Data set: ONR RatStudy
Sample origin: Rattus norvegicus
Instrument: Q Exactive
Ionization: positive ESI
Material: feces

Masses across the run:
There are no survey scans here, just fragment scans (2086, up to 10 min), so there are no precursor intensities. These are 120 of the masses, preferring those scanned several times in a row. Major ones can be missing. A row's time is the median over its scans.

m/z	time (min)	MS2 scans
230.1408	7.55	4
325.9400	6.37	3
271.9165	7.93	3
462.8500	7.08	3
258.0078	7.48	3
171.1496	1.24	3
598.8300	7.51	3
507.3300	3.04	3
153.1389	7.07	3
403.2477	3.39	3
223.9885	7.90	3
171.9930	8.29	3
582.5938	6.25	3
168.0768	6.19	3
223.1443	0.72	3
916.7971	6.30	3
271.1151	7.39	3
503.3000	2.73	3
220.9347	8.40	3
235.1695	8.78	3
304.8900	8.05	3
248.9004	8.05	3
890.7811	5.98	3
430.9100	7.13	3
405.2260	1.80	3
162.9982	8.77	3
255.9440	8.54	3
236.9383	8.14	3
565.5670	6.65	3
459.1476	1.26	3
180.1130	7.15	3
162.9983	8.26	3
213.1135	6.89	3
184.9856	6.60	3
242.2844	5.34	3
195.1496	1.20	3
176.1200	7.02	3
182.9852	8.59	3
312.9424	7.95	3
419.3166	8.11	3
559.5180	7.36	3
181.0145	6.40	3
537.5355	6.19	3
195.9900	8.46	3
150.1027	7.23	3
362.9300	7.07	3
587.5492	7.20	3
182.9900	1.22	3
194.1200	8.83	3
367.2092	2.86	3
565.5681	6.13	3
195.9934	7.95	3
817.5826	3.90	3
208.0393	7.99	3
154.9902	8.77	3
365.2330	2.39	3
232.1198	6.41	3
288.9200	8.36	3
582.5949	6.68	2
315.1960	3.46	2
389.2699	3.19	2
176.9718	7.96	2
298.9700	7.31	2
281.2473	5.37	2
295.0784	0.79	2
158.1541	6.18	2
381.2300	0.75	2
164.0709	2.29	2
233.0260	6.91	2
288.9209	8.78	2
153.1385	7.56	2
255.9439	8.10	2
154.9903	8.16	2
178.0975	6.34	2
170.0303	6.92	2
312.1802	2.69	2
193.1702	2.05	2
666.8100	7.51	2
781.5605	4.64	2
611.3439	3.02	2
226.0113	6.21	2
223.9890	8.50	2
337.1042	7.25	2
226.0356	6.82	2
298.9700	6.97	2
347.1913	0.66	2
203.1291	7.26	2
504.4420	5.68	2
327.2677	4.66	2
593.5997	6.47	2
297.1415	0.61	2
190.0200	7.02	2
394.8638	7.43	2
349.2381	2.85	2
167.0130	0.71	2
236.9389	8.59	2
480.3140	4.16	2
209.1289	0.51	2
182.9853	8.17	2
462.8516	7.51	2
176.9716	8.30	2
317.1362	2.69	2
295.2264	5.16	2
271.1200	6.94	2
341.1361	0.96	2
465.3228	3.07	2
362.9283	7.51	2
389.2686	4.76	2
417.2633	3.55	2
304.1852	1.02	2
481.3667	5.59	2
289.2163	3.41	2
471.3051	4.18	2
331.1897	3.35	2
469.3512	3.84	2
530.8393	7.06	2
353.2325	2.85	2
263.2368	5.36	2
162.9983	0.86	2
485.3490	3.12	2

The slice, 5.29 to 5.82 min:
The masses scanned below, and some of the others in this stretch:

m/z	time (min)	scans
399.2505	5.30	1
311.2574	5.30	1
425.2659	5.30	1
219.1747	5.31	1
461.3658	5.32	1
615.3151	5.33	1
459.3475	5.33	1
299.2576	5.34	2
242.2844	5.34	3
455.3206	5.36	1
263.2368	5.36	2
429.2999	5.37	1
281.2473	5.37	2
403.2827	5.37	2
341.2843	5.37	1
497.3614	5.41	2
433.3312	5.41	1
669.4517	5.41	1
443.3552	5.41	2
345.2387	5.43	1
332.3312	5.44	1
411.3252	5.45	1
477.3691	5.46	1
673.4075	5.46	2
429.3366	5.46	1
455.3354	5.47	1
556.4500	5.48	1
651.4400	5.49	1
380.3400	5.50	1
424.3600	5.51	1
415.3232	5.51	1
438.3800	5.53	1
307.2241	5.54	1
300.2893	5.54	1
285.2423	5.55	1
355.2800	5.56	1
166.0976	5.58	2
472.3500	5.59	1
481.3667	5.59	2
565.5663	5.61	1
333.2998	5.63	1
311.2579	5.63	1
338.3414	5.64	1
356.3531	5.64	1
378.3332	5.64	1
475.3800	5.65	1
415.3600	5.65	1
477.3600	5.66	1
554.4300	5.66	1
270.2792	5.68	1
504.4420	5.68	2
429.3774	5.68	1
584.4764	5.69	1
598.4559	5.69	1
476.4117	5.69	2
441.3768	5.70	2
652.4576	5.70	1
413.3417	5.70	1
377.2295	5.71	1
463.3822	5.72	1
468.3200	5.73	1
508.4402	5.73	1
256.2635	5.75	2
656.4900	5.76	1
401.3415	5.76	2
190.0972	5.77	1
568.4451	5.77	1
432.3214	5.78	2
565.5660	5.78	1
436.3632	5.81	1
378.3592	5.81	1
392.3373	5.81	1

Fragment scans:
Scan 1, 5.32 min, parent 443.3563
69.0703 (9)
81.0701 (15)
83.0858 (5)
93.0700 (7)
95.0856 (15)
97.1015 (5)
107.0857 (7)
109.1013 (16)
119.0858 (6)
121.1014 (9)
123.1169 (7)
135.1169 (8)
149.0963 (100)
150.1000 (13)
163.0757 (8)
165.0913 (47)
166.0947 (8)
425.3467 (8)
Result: Small ions: 135.1169 C10H15+, 123.1169 C9H15+, 121.1014 C9H13+, 119.0858 C9H11+, 109.1013 C8H13+, 107.0857 C8H11+, 97.1015 C7H13+, 95.0856 C7H11+, 93.0700 C7H9+, 83.0858 C6H11+, 81.0701 C6H9+, 69.0703 C5H9+. Candidate ion formulas, none certain: C26H51O3S+, score 0.34. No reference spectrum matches.

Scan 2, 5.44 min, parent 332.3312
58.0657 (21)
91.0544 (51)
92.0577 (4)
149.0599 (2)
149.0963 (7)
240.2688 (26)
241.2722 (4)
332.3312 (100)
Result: Tentatively Benzyl-dimethyl-tetradecylammonium, CCCCCCCCCCCCCC[N+](C)(C)Cc1ccccc1 or a related isomer (C23H42N, [M]+). Class: Benzene and substituted derivatives.
Annotated peaks: m/z 332.3312 C23H42N+ precursor | m/z 240.2688 C16H34N+ loss of C7H8 | m/z 91.0544 C7H7+ | m/z 58.0657 C3H8N+

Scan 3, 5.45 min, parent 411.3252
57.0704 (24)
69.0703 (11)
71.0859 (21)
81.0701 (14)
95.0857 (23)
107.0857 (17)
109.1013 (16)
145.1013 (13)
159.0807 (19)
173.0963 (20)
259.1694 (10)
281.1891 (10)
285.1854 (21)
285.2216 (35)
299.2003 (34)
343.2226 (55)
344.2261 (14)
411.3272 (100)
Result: Composition C28H43O2+; not identified further.
Annotated peaks: m/z 411.3272 C28H43O2+ precursor | m/z 299.2003 C20H27O2+ | m/z 285.2216 C20H29O+ | m/z 285.1854 C19H25O2+ | m/z 281.1891 C20H25O+ | m/z 259.1694 C17H23O2+ | m/z 173.0963 C12H13O+ | m/z 159.0807 C11H11O+ | m/z 145.1013 C11H13+ | m/z 109.1013 C8H13+ | m/z 107.0857 C8H11+ | m/z 95.0857 C7H11+ | m/z 81.0701 C6H9+ | m/z 71.0859 C5H11+ | m/z 69.0703 C5H9+ | m/z 57.0704 C4H9+

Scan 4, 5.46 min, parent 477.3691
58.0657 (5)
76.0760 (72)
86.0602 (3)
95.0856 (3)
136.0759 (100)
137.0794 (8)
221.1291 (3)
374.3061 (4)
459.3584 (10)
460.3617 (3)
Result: Likely formula C28H48N2O4 ([M+H]+, ion C28H49N2O4+).
Annotated peaks: m/z 459.3584 C28H47N2O3+ loss of H2O | m/z 136.0759 C8H10NO+ | m/z 76.0760 C3H10NO+ | m/z 58.0657 C3H8N+

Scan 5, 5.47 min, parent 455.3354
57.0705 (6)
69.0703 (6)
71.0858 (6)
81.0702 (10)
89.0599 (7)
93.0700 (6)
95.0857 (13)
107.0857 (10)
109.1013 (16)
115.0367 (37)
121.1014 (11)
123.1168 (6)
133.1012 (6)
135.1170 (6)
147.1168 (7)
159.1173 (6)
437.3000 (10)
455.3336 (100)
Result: Ion formula probably C24H48NaO6+.
Annotated peaks: m/z 455.3336 C24H48NaO6+ precursor | m/z 159.1173 C12H15+ | m/z 147.1168 C11H15+ | m/z 135.1170 C10H15+ | m/z 133.1012 C10H13+ | m/z 123.1168 C9H15+ | m/z 121.1014 C9H13+ | m/z 115.0367 C3H8NaO3+ | m/z 109.1013 C8H13+ | m/z 107.0857 C8H11+ | m/z 95.0857 C7H11+ | m/z 93.0700 C7H9+ | m/z 81.0702 C6H9+ | m/z 71.0858 C5H11+ | m/z 69.0703 C5H9+ | m/z 57.0705 C4H9+

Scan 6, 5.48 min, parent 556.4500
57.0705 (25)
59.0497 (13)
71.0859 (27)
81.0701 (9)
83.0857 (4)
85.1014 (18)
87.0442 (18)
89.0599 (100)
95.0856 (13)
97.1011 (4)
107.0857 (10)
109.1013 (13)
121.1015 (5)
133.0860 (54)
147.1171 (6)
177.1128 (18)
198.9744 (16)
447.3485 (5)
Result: Small ions: 147.1171 C11H15+, 109.1013 C8H13+, 107.0857 C8H11+, 95.0856 C7H11+, 89.0599 C4H9O2+, 87.0442 C4H7O2+, 85.1014 C6H13+, 81.0701 C6H9+, 71.0859 C5H11+, 59.0497 C3H7O+, 57.0705 C4H9+. Commonly read as 89.0599 (polyethylene glycol unit), though other structures fit. No confident formula. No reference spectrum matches.

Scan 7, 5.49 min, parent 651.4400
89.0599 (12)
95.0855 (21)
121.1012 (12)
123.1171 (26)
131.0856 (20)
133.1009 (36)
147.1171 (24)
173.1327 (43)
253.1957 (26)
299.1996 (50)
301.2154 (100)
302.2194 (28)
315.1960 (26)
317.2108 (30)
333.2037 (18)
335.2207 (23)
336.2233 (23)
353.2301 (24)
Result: Small ions: 173.1327 C13H17+, 147.1171 C11H15+, 133.1009 C10H13+, 131.0856 C10H11+, 123.1171 C9H15+, 121.1012 C9H13+, 95.0855 C7H11+, 89.0599 C4H9O2+. No confident formula. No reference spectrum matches.

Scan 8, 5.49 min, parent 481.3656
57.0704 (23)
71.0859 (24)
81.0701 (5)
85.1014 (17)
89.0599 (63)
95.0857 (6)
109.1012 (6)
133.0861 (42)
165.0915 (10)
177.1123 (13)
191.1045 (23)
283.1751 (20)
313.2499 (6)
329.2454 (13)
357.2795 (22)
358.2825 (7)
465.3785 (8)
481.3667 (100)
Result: Likely formula C30H50O3 ([M+Na]+, ion C30H50NaO3+). A better scan would help confirm this.
Annotated peaks: m/z 481.3667 C30H50NaO3+ precursor | m/z 357.2795 C24H37O2+ | m/z 329.2454 C20H34NaO2+ | m/z 313.2499 C20H34NaO+ | m/z 191.1045 C10H16NaO2+ | m/z 165.0915 C10H13O2+ | m/z 109.1012 C8H13+ | m/z 95.0857 C7H11+ | m/z 85.1014 C6H13+ | m/z 81.0701 C6H9+ | m/z 71.0859 C5H11+ | m/z 57.0704 C4H9+

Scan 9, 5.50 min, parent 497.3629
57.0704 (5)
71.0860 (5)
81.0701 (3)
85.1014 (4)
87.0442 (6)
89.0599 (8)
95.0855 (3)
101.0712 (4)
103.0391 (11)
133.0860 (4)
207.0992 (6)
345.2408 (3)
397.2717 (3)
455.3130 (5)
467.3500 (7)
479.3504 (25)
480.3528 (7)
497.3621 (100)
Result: Likely formula C30H50O4 ([M+Na]+, ion C30H50NaO4+). Class: Prenol lipids.
Chance of each structure for C30H50O4 [M+Na]+: CC(C)=CCCC(C)=CC(O)CC(C)=CCCC1(C)C(CCCO)C(=C(C)C=O)CCC1(C)O 19% | Isoiridogermanal, CC(C)=CCCC(C)=CCC(O)C(C)=CCCC1(C)C(CCCO)C(=C(C)C=O)CCC1(C)O 9% | something else 72%
Annotated peaks: m/z 497.3621 C30H50NaO4+ precursor | m/z 479.3504 C30H48NaO3+ loss of H2O | m/z 467.3500 C29H48NaO3+ loss of CH2O | m/z 455.3130 C27H44NaO4+ loss of C3H6 | m/z 397.2717 C24H38NaO3+ | m/z 207.0992 C10H16NaO3+ | m/z 103.0391 C4H7O3+ | m/z 95.0855 C7H11+ | m/z 87.0442 C4H7O2+ | m/z 85.1014 C6H13+ | m/z 81.0701 C6H9+ | m/z 71.0860 C5H11+ | m/z 57.0704 C4H9+

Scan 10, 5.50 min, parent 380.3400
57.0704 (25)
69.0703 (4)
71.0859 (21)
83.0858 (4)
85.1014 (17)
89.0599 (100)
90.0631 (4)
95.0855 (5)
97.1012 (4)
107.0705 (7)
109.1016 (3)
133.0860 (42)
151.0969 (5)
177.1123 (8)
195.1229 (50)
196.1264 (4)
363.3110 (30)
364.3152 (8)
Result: [M+NH4]+ of C20H42O5; probably 3,6,9,12-Tetraoxatetracosan-1-ol, CCCCCCCCCCCCOCCOCCOCCOCCO or a near isomer. Class: Organooxygen compounds.
Annotated peaks: m/z 363.3110 C20H43O5+ loss of NH3 | m/z 195.1229 C8H19O5+ | m/z 151.0969 C6H15O4+ | m/z 107.0705 C4H11O3+ | m/z 97.1012 C7H13+ | m/z 95.0855 C7H11+ | m/z 85.1014 C6H13+ | m/z 83.0858 C6H11+ | m/z 71.0859 C5H11+ | m/z 69.0703 C5H9+ | m/z 57.0704 C4H9+

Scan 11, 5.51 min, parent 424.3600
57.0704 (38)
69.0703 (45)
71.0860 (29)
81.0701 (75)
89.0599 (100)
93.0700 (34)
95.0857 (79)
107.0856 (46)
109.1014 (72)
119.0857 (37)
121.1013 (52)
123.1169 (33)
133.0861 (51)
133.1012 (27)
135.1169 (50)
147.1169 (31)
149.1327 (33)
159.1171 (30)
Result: Ion formula probably C29H46NO+. This ion alone may not settle the call.
Annotated peaks: m/z 159.1171 C12H15+ | m/z 149.1327 C11H17+ | m/z 147.1169 C11H15+ | m/z 135.1169 C10H15+ | m/z 133.1012 C10H13+ | m/z 123.1169 C9H15+ | m/z 121.1013 C9H13+ | m/z 119.0857 C9H11+ | m/z 109.1014 C8H13+ | m/z 107.0856 C8H11+ | m/z 95.0857 C7H11+ | m/z 93.0700 C7H9+ | m/z 81.0701 C6H9+ | m/z 71.0860 C5H11+ | m/z 69.0703 C5H9+ | m/z 57.0704 C4H9+

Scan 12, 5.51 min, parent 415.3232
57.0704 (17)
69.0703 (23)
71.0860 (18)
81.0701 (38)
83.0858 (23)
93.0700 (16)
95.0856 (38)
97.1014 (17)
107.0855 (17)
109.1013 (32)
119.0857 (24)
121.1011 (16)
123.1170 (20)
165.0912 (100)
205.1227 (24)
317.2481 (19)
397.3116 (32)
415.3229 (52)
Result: Composition C27H43O3+; not identified further. A better scan would help confirm this.
Annotated peaks: m/z 415.3229 C27H43O3+ precursor | m/z 397.3116 C27H41O2+ loss of H2O | m/z 317.2481 C21H33O2+ loss of C6H10O | m/z 205.1227 C13H17O2+ | m/z 165.0912 C10H13O2+ | m/z 123.1170 C9H15+ | m/z 121.1011 C9H13+ | m/z 119.0857 C9H11+ | m/z 109.1013 C8H13+ | m/z 107.0855 C8H11+ | m/z 97.1014 C7H13+ | m/z 95.0856 C7H11+ | m/z 93.0700 C7H9+ | m/z 83.0858 C6H11+ | m/z 81.0701 C6H9+ | m/z 71.0860 C5H11+ | m/z 69.0703 C5H9+ | m/z 57.0704 C4H9+

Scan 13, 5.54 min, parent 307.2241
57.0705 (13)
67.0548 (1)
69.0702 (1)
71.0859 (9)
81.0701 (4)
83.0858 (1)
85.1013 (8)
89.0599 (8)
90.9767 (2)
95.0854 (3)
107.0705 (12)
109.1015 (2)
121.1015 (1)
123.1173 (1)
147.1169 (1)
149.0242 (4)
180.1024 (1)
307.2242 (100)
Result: Composition C17H32NaO3+; not identified further. This ion alone may not settle the call.
Annotated peaks: m/z 307.2242 C17H32NaO3+ precursor | m/z 147.1169 C11H15+ | m/z 123.1173 C9H15+ | m/z 121.1015 C9H13+ | m/z 109.1015 C8H13+ | m/z 107.0705 C4H11O3+ | m/z 95.0854 C7H11+ | m/z 85.1013 C6H13+ | m/z 83.0858 C6H11+ | m/z 81.0701 C6H9+ | m/z 71.0859 C5H11+ | m/z 69.0702 C5H9+ | m/z 67.0548 C5H7+ | m/z 57.0705 C4H9+

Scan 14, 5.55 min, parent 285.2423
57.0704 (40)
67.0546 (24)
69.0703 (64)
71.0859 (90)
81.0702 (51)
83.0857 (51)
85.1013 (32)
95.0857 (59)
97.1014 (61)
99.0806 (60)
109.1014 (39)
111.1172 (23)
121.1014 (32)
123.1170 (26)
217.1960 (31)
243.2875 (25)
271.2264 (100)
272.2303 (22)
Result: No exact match. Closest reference: Methyl 12-hydroxyoctadecanoate, CCCCCCC(O)CCCCCCCCCCC(=O)OC ([M+H]+ 315.2894), shifted by -30.0470 (-C2H6). Formula C17H32O3, [M+H]+. The formula is firmer than the structure.
Annotated peaks: m/z 217.1960 C16H25+ | m/z 123.1170 C9H15+ | m/z 121.1014 C9H13+ | m/z 111.1172 C8H15+ | m/z 109.1014 C8H13+ | m/z 97.1014 C7H13+ | m/z 95.0857 C7H11+ | m/z 85.1013 C6H13+ | m/z 83.0857 C6H11+ | m/z 81.0702 C6H9+ | m/z 71.0859 C5H11+ | m/z 69.0703 C5H9+ | m/z 67.0546 C5H7+ | m/z 57.0704 C4H9+

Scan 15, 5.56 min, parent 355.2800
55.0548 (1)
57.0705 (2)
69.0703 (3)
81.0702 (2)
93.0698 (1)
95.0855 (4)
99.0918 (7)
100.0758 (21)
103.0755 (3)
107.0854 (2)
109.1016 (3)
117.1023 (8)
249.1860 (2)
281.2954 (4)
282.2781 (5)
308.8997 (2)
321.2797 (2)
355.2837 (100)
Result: Ion formula probably C19H40NaO4+. This ion alone may not settle the call.

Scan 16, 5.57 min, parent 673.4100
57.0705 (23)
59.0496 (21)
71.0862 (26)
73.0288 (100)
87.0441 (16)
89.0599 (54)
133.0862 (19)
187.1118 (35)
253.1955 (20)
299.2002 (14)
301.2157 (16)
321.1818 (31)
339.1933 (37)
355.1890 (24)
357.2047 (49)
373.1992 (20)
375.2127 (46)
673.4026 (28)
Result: Ion formula probably C40H58NaO7+. This ion alone may not settle the call.
Annotated peaks: m/z 673.4026 C40H58NaO7+ precursor | m/z 375.2127 C20H32NaO5+ | m/z 339.1933 C20H28NaO3+ | m/z 321.1818 C20H26NaO2+ | m/z 253.1955 C19H25+ | m/z 187.1118 C13H15O+ | m/z 87.0441 C4H7O2+ | m/z 73.0288 C3H5O2+ | m/z 71.0862 C5H11+ | m/z 59.0496 C3H7O+ | m/z 57.0705 C4H9+

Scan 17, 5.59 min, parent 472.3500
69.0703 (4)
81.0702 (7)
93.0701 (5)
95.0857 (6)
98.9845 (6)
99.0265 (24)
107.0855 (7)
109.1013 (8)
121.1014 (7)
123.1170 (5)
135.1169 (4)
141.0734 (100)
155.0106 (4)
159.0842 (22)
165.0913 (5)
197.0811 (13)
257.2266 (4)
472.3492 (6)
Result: Ion formula probably C30H47O4+. What was isolated is the M+1 isotope of that ion.

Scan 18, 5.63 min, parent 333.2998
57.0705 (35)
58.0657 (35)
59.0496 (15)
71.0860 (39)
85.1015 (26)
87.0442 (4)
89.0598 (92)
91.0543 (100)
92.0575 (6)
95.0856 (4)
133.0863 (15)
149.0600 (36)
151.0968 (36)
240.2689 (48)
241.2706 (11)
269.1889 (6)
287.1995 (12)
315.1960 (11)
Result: Tentatively 2-[2-(2-tridecoxyethoxy)ethoxy]ethanol, CCCCCCCCCCCCCOCCOCCOCCO or a related isomer (C19H40O4, [M+H]+). Class: Organooxygen compounds.
Annotated peaks: m/z 151.0968 C6H15O4+ | m/z 95.0856 C7H11+ | m/z 91.0543 C7H7+ | m/z 87.0442 C4H7O2+ | m/z 85.1015 C6H13+ | m/z 71.0860 C5H11+ | m/z 59.0496 C3H7O+ | m/z 57.0705 C4H9+

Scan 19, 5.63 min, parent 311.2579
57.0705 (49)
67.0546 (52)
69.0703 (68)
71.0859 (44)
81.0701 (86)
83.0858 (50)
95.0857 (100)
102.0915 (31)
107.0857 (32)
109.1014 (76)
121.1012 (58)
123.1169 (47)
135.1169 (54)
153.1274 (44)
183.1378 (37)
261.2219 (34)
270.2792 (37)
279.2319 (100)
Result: Neutral losses: CH4O to 279.2319. Small ions: 135.1169 C10H15+, 123.1169 C9H15+, 121.1012 C9H13+, 109.1014 C8H13+, 107.0857 C8H11+, 95.0857 C7H11+, 83.0858 C6H11+, 81.0701 C6H9+, 71.0859 C5H11+, 69.0703 C5H9+, 67.0546 C5H7+, 57.0705 C4H9+. No confident formula. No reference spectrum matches.

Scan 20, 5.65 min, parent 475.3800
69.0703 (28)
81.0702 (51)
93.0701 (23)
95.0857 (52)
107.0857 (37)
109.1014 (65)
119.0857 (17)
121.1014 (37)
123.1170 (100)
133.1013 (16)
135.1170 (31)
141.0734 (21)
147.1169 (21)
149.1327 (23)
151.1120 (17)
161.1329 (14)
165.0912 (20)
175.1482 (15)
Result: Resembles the [M+H-H2O]+ spectrum of Protopanaxadiol (CC(C)=CCCC(C)(O)C1CCC2(C)C1C(O)CC1C3(C)CCC(O)C(C)(C)C3CCC12C, m/z 443.3884); the precursor differs by +O2. Ion formula C30H51O4+. Reads as two more oxygens. The link is tentative.
Annotated peaks: m/z 175.1482 C13H19+ | m/z 165.0912 C10H13O2+ | m/z 161.1329 C12H17+ | m/z 149.1327 C11H17+ | m/z 147.1169 C11H15+ | m/z 135.1170 C10H15+ | m/z 133.1013 C10H13+ | m/z 123.1170 C9H15+ | m/z 121.1014 C9H13+ | m/z 119.0857 C9H11+ | m/z 109.1014 C8H13+ | m/z 107.0857 C8H11+ | m/z 95.0857 C7H11+ | m/z 93.0701 C7H9+ | m/z 81.0702 C6H9+ | m/z 69.0703 C5H9+

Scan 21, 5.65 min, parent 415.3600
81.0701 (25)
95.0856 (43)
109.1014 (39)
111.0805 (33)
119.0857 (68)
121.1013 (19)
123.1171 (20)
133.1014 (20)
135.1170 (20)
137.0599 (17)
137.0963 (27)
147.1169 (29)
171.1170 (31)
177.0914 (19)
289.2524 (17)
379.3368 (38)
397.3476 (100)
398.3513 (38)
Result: Likely formula C28H46O2 ([M+H]+, ion C28H47O2+). Class: Steroids and steroid derivatives.
Annotated peaks: m/z 397.3476 C28H45O+ loss of H2O | m/z 379.3368 C28H43+ loss of 2 H2O | m/z 289.2524 C20H33O+ | m/z 177.0914 C11H13O2+ | m/z 171.1170 C13H15+ | m/z 147.1169 C11H15+ | m/z 137.0963 C9H13O+ | m/z 137.0599 C8H9O2+ | m/z 135.1170 C10H15+ | m/z 133.1014 C10H13+ | m/z 123.1171 C9H15+ | m/z 121.1013 C9H13+ | m/z 119.0857 C9H11+ | m/z 111.0805 C7H11O+ | m/z 109.1014 C8H13+ | m/z 95.0856 C7H11+ | m/z 81.0701 C6H9+

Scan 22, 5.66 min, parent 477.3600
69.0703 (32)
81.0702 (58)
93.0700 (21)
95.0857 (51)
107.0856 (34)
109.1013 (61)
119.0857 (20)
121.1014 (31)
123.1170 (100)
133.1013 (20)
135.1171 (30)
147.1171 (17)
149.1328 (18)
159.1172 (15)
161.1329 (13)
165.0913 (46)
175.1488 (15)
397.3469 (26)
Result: Composition C29H49O5+; not identified further. This ion alone may not settle the call.
Annotated peaks: m/z 397.3469 C28H45O+ loss of CH4O4 | m/z 175.1488 C13H19+ | m/z 165.0913 C10H13O2+ | m/z 161.1329 C12H17+ | m/z 159.1172 C12H15+ | m/z 149.1328 C11H17+ | m/z 147.1171 C11H15+ | m/z 135.1171 C10H15+ | m/z 133.1013 C10H13+ | m/z 123.1170 C9H15+ | m/z 121.1014 C9H13+ | m/z 119.0857 C9H11+ | m/z 109.1013 C8H13+ | m/z 107.0856 C8H11+ | m/z 95.0857 C7H11+ | m/z 93.0700 C7H9+ | m/z 81.0702 C6H9+ | m/z 69.0703 C5H9+

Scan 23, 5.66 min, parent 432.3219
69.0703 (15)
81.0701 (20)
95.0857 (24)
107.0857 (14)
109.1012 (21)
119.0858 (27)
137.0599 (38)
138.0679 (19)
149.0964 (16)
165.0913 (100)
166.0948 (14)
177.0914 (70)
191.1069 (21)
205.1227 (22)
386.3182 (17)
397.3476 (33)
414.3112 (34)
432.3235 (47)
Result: Ion C25H42N3O3+; neutral C25H41N3O3, RDBE 7; structure open.
Annotated peaks: m/z 432.3235 C25H42N3O3+ precursor | m/z 414.3112 C25H40N3O2+ loss of H2O | m/z 386.3182 C24H40N3O+ loss of CH2O2 | m/z 205.1227 C13H17O2+ | m/z 191.1069 C12H15O2+ | m/z 177.0914 C11H13O2+ | m/z 165.0913 C10H13O2+ | m/z 149.0964 C10H13O+ | m/z 138.0679 C8H10O2+• | m/z 137.0599 C8H9O2+ | m/z 119.0858 C9H11+ | m/z 109.1012 C8H13+ | m/z 107.0857 C8H11+ | m/z 95.0857 C7H11+ | m/z 81.0701 C6H9+ | m/z 69.0703 C5H9+

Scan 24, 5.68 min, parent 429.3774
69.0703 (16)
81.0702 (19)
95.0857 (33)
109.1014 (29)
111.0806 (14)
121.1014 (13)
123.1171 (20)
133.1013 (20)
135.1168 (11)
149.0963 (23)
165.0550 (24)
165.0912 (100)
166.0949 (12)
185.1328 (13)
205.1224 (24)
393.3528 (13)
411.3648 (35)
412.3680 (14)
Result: Small ions: 135.1168 C10H15+, 133.1013 C10H13+, 123.1171 C9H15+, 121.1014 C9H13+, 109.1014 C8H13+, 95.0857 C7H11+, 81.0702 C6H9+, 69.0703 C5H9+. Candidate ion formulas, none certain: C26H53O2S+, score 0.19. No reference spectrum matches.

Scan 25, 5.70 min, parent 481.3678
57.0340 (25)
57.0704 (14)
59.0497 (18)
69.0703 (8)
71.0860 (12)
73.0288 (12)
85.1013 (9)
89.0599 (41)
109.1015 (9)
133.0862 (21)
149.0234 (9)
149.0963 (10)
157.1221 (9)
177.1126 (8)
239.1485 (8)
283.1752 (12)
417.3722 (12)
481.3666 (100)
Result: Ion formula probably C30H50NaO3+. A better scan would help confirm this.
Annotated peaks: m/z 481.3666 C30H50NaO3+ precursor | m/z 157.1221 C9H17O2+ | m/z 149.0963 C10H13O+ | m/z 149.0234 C8H5O3+ | m/z 109.1015 C8H13+ | m/z 85.1013 C6H13+ | m/z 73.0288 C3H5O2+ | m/z 71.0860 C5H11+ | m/z 69.0703 C5H9+ | m/z 59.0497 C3H7O+ | m/z 57.0704 C4H9+ | m/z 57.0340 C3H5O+

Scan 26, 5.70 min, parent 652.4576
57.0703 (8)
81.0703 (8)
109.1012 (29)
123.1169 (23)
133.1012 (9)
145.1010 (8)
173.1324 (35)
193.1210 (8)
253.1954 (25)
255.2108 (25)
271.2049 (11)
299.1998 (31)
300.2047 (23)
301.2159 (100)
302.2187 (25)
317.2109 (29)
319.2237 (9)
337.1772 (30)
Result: Likely formula C40H58O6 ([M+NH4]+, ion C40H62NO6+).
Annotated peaks: m/z 317.2109 C20H29O3+ | m/z 301.2159 C20H29O2+ | m/z 299.1998 C20H27O2+ | m/z 271.2049 C19H27O+ | m/z 255.2108 C19H27+ | m/z 253.1954 C19H25+ | m/z 173.1324 C13H17+ | m/z 145.1010 C11H13+ | m/z 133.1012 C10H13+ | m/z 123.1169 C9H15+ | m/z 109.1012 C8H13+ | m/z 81.0703 C6H9+ | m/z 57.0703 C4H9+

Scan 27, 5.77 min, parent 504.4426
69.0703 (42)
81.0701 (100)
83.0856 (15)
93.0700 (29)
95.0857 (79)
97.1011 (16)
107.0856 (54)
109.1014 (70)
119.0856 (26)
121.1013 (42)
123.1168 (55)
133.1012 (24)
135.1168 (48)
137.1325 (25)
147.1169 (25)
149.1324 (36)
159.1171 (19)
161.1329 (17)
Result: Likely formula C32H54O3 ([M+NH4]+, ion C32H58NO3+).
Annotated peaks: m/z 161.1329 C12H17+ | m/z 159.1171 C12H15+ | m/z 149.1324 C11H17+ | m/z 147.1169 C11H15+ | m/z 137.1325 C10H17+ | m/z 135.1168 C10H15+ | m/z 133.1012 C10H13+ | m/z 123.1168 C9H15+ | m/z 121.1013 C9H13+ | m/z 119.0856 C9H11+ | m/z 109.1014 C8H13+ | m/z 107.0856 C8H11+ | m/z 97.1011 C7H13+ | m/z 95.0857 C7H11+ | m/z 93.0700 C7H9+ | m/z 83.0856 C6H11+ | m/z 81.0701 C6H9+ | m/z 69.0703 C5H9+

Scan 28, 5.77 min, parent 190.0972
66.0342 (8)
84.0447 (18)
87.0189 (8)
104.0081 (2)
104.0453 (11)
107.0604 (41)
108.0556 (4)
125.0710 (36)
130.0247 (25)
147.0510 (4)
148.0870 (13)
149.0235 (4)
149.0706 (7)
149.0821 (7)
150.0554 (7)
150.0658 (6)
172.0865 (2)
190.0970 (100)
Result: Likely formula C10H11N3O ([M+H]+, ion C10H12N3O+). A better scan would help confirm this.
Chance of each structure for C10H11N3O [M+H]+: Cc1cc(C)n2c(=O)cc(C)nc2n1 (in silico) 18% | something else 82%
Annotated peaks: m/z 190.0970 C10H12N3O+ precursor | m/z 172.0865 C10H10N3+ loss of H2O | m/z 150.0658 C7H8N3O+ loss of C3H4 | m/z 149.0706 C8H9N2O+ loss of C2H3N | m/z 148.0870 C8H10N3+ loss of C2H2O | m/z 125.0710 C6H9N2O+ loss of C4H3N | m/z 108.0556 C5H6N3+ loss of C5H6O | m/z 107.0604 C6H7N2+ loss of C4H5NO | m/z 84.0447 C4H6NO+ | m/z 66.0342 C4H4N+

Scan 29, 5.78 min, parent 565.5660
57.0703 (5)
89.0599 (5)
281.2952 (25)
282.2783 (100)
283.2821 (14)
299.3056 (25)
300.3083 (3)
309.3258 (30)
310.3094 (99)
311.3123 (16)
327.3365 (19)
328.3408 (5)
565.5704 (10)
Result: [M+H]+ of C36H72N2O2; probably N-[2-(hexadecanoylamino)ethyl]octadecanamide, CCCCCCCCCCCCCCCCCC(=O)NCCNC(=O)CCCCCCCCCCCCCCC or a near isomer. Class: Fatty Acyls.
Annotated peaks: m/z 565.5704 C36H73N2O2+ precursor | m/z 327.3365 C20H43N2O+ | m/z 310.3094 C20H40NO+ | m/z 309.3258 C20H41N2+ | m/z 299.3056 C18H39N2O+ | m/z 282.2783 C18H36NO+ | m/z 281.2952 C18H37N2+ | m/z 57.0703 C4H9+

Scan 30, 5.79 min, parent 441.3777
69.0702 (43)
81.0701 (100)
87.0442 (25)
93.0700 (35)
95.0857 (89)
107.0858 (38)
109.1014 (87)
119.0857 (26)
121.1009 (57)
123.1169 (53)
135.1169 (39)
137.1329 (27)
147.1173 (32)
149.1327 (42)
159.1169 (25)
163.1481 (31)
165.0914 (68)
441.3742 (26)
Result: Small ions: 163.1481 C12H19+, 159.1169 C12H15+, 149.1327 C11H17+, 147.1173 C11H15+, 137.1329 C10H17+, 135.1169 C10H15+, 123.1169 C9H15+, 121.1009 C9H13+, 119.0857 C9H11+, 109.1014 C8H13+, 107.0858 C8H11+, 95.0857 C7H11+, 93.0700 C7H9+, 87.0442 C4H7O2+, 81.0701 C6H9+, 69.0702 C5H9+. No confident formula. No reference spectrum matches.

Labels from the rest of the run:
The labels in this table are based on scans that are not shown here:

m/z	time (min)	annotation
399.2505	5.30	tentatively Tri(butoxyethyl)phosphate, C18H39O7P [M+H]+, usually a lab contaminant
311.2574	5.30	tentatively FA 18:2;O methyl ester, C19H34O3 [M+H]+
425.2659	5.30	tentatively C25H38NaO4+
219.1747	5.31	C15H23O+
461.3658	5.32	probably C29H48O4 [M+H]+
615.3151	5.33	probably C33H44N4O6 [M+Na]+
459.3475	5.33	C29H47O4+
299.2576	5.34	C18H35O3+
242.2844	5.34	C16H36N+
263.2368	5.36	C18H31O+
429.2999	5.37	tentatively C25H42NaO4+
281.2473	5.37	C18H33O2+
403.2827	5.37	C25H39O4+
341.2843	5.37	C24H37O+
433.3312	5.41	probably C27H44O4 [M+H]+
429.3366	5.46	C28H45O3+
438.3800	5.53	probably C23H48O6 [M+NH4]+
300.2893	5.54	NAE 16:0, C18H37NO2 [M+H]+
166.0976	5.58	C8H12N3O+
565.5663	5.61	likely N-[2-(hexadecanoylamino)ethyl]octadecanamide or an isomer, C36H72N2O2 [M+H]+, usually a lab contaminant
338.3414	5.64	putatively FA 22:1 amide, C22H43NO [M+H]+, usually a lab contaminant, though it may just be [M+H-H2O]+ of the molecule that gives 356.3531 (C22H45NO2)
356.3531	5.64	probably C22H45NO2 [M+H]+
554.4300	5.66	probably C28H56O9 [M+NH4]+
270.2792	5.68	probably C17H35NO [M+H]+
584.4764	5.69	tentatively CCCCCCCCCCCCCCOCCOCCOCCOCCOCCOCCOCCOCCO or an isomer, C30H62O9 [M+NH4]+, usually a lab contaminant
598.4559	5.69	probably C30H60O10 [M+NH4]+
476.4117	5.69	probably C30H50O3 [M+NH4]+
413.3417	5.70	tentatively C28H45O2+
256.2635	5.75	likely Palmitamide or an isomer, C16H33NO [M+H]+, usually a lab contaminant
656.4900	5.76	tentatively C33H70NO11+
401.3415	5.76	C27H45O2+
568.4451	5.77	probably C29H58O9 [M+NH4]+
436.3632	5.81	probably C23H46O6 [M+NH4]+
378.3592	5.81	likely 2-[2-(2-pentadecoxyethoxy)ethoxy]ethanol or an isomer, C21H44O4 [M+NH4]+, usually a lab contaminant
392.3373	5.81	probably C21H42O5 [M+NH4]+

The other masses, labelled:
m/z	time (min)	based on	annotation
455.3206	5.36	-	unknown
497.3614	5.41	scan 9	probably C30H50O4 [M+Na]+
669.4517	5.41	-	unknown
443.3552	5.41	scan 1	unknown
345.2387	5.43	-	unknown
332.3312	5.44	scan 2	tentatively Benzyl-dimethyl-tetradecylammonium or an isomer, C23H42N [M]+, usually a lab contaminant
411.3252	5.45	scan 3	C28H43O2+
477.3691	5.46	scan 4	probably C28H48N2O4 [M+H]+
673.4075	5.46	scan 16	tentatively C40H58NaO7+
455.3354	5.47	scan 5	tentatively C24H48NaO6+
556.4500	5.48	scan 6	unknown
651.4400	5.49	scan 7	unknown
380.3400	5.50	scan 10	likely 3,6,9,12-Tetraoxatetracosan-1-ol or an isomer, C20H42O5 [M+NH4]+, usually a lab contaminant
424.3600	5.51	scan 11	tentatively C29H46NO+
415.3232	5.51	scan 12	probably C27H43O3+
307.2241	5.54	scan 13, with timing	probably [M+Na]+ of the molecule that gives 285.2423 (C17H32O3)
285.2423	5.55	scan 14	probably C17H32O3 [M+H]+
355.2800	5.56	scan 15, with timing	probably [M+Na]+ of the molecule that gives 333.2998 (tentatively 2-[2-(2-tridecoxyethoxy)ethoxy]ethanol or an isomer), usually a lab contaminant
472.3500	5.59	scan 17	perhaps an isotope peak of C30H47O4+
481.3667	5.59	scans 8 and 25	probably C30H50O3 [M+Na]+
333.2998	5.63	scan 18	tentatively 2-[2-(2-tridecoxyethoxy)ethoxy]ethanol or an isomer, C19H40O4 [M+H]+, usually a lab contaminant
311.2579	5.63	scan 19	unknown
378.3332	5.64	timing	probably [M+Na]+ of the molecule that gives 356.3531 (C22H45NO2)
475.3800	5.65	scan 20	C30H51O4+
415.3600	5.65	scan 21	probably C28H46O2 [M+H]+
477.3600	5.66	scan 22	probably C29H49O5+
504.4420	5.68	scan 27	probably C32H54O3 [M+NH4]+
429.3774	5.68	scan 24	unknown
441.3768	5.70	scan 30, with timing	probably [M+H-H2O]+ of the molecule that gives 476.4117 (C30H50O3)
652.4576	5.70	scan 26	probably C40H58O6 [M+NH4]+
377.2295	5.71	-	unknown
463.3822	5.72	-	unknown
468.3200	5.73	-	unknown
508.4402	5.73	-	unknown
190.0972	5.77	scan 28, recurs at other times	probably C10H11N3O [M+H]+ (perhaps background, or a peak's tail)
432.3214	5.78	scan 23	C25H42N3O3+
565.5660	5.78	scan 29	likely N-[2-(hexadecanoylamino)ethyl]octadecanamide or an isomer, C36H72N2O2 [M+H]+, usually a lab contaminant

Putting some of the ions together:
- At 5.55 min, 2 masses probably come from one molecule, C17H32O3: 285.2423 [M+H]+ and 307.2241 [M+Na]+.
- At 5.63 min, 2 masses probably come from one molecule, tentatively 2-[2-(2-tridecoxyethoxy)ethoxy]ethanol or an isomer (C19H40O4), usually a lab contaminant: 333.2998 [M+H]+ and 355.2800 [M+Na]+.
- At 5.64 min, 2 masses probably come from one molecule, C22H45NO2: 356.3531 [M+H]+ and 378.3332 [M+Na]+.
- At 5.69 min, 2 masses probably come from one molecule, C30H50O3: 476.4117 [M+NH4]+ and 441.3768 [M+H-H2O]+.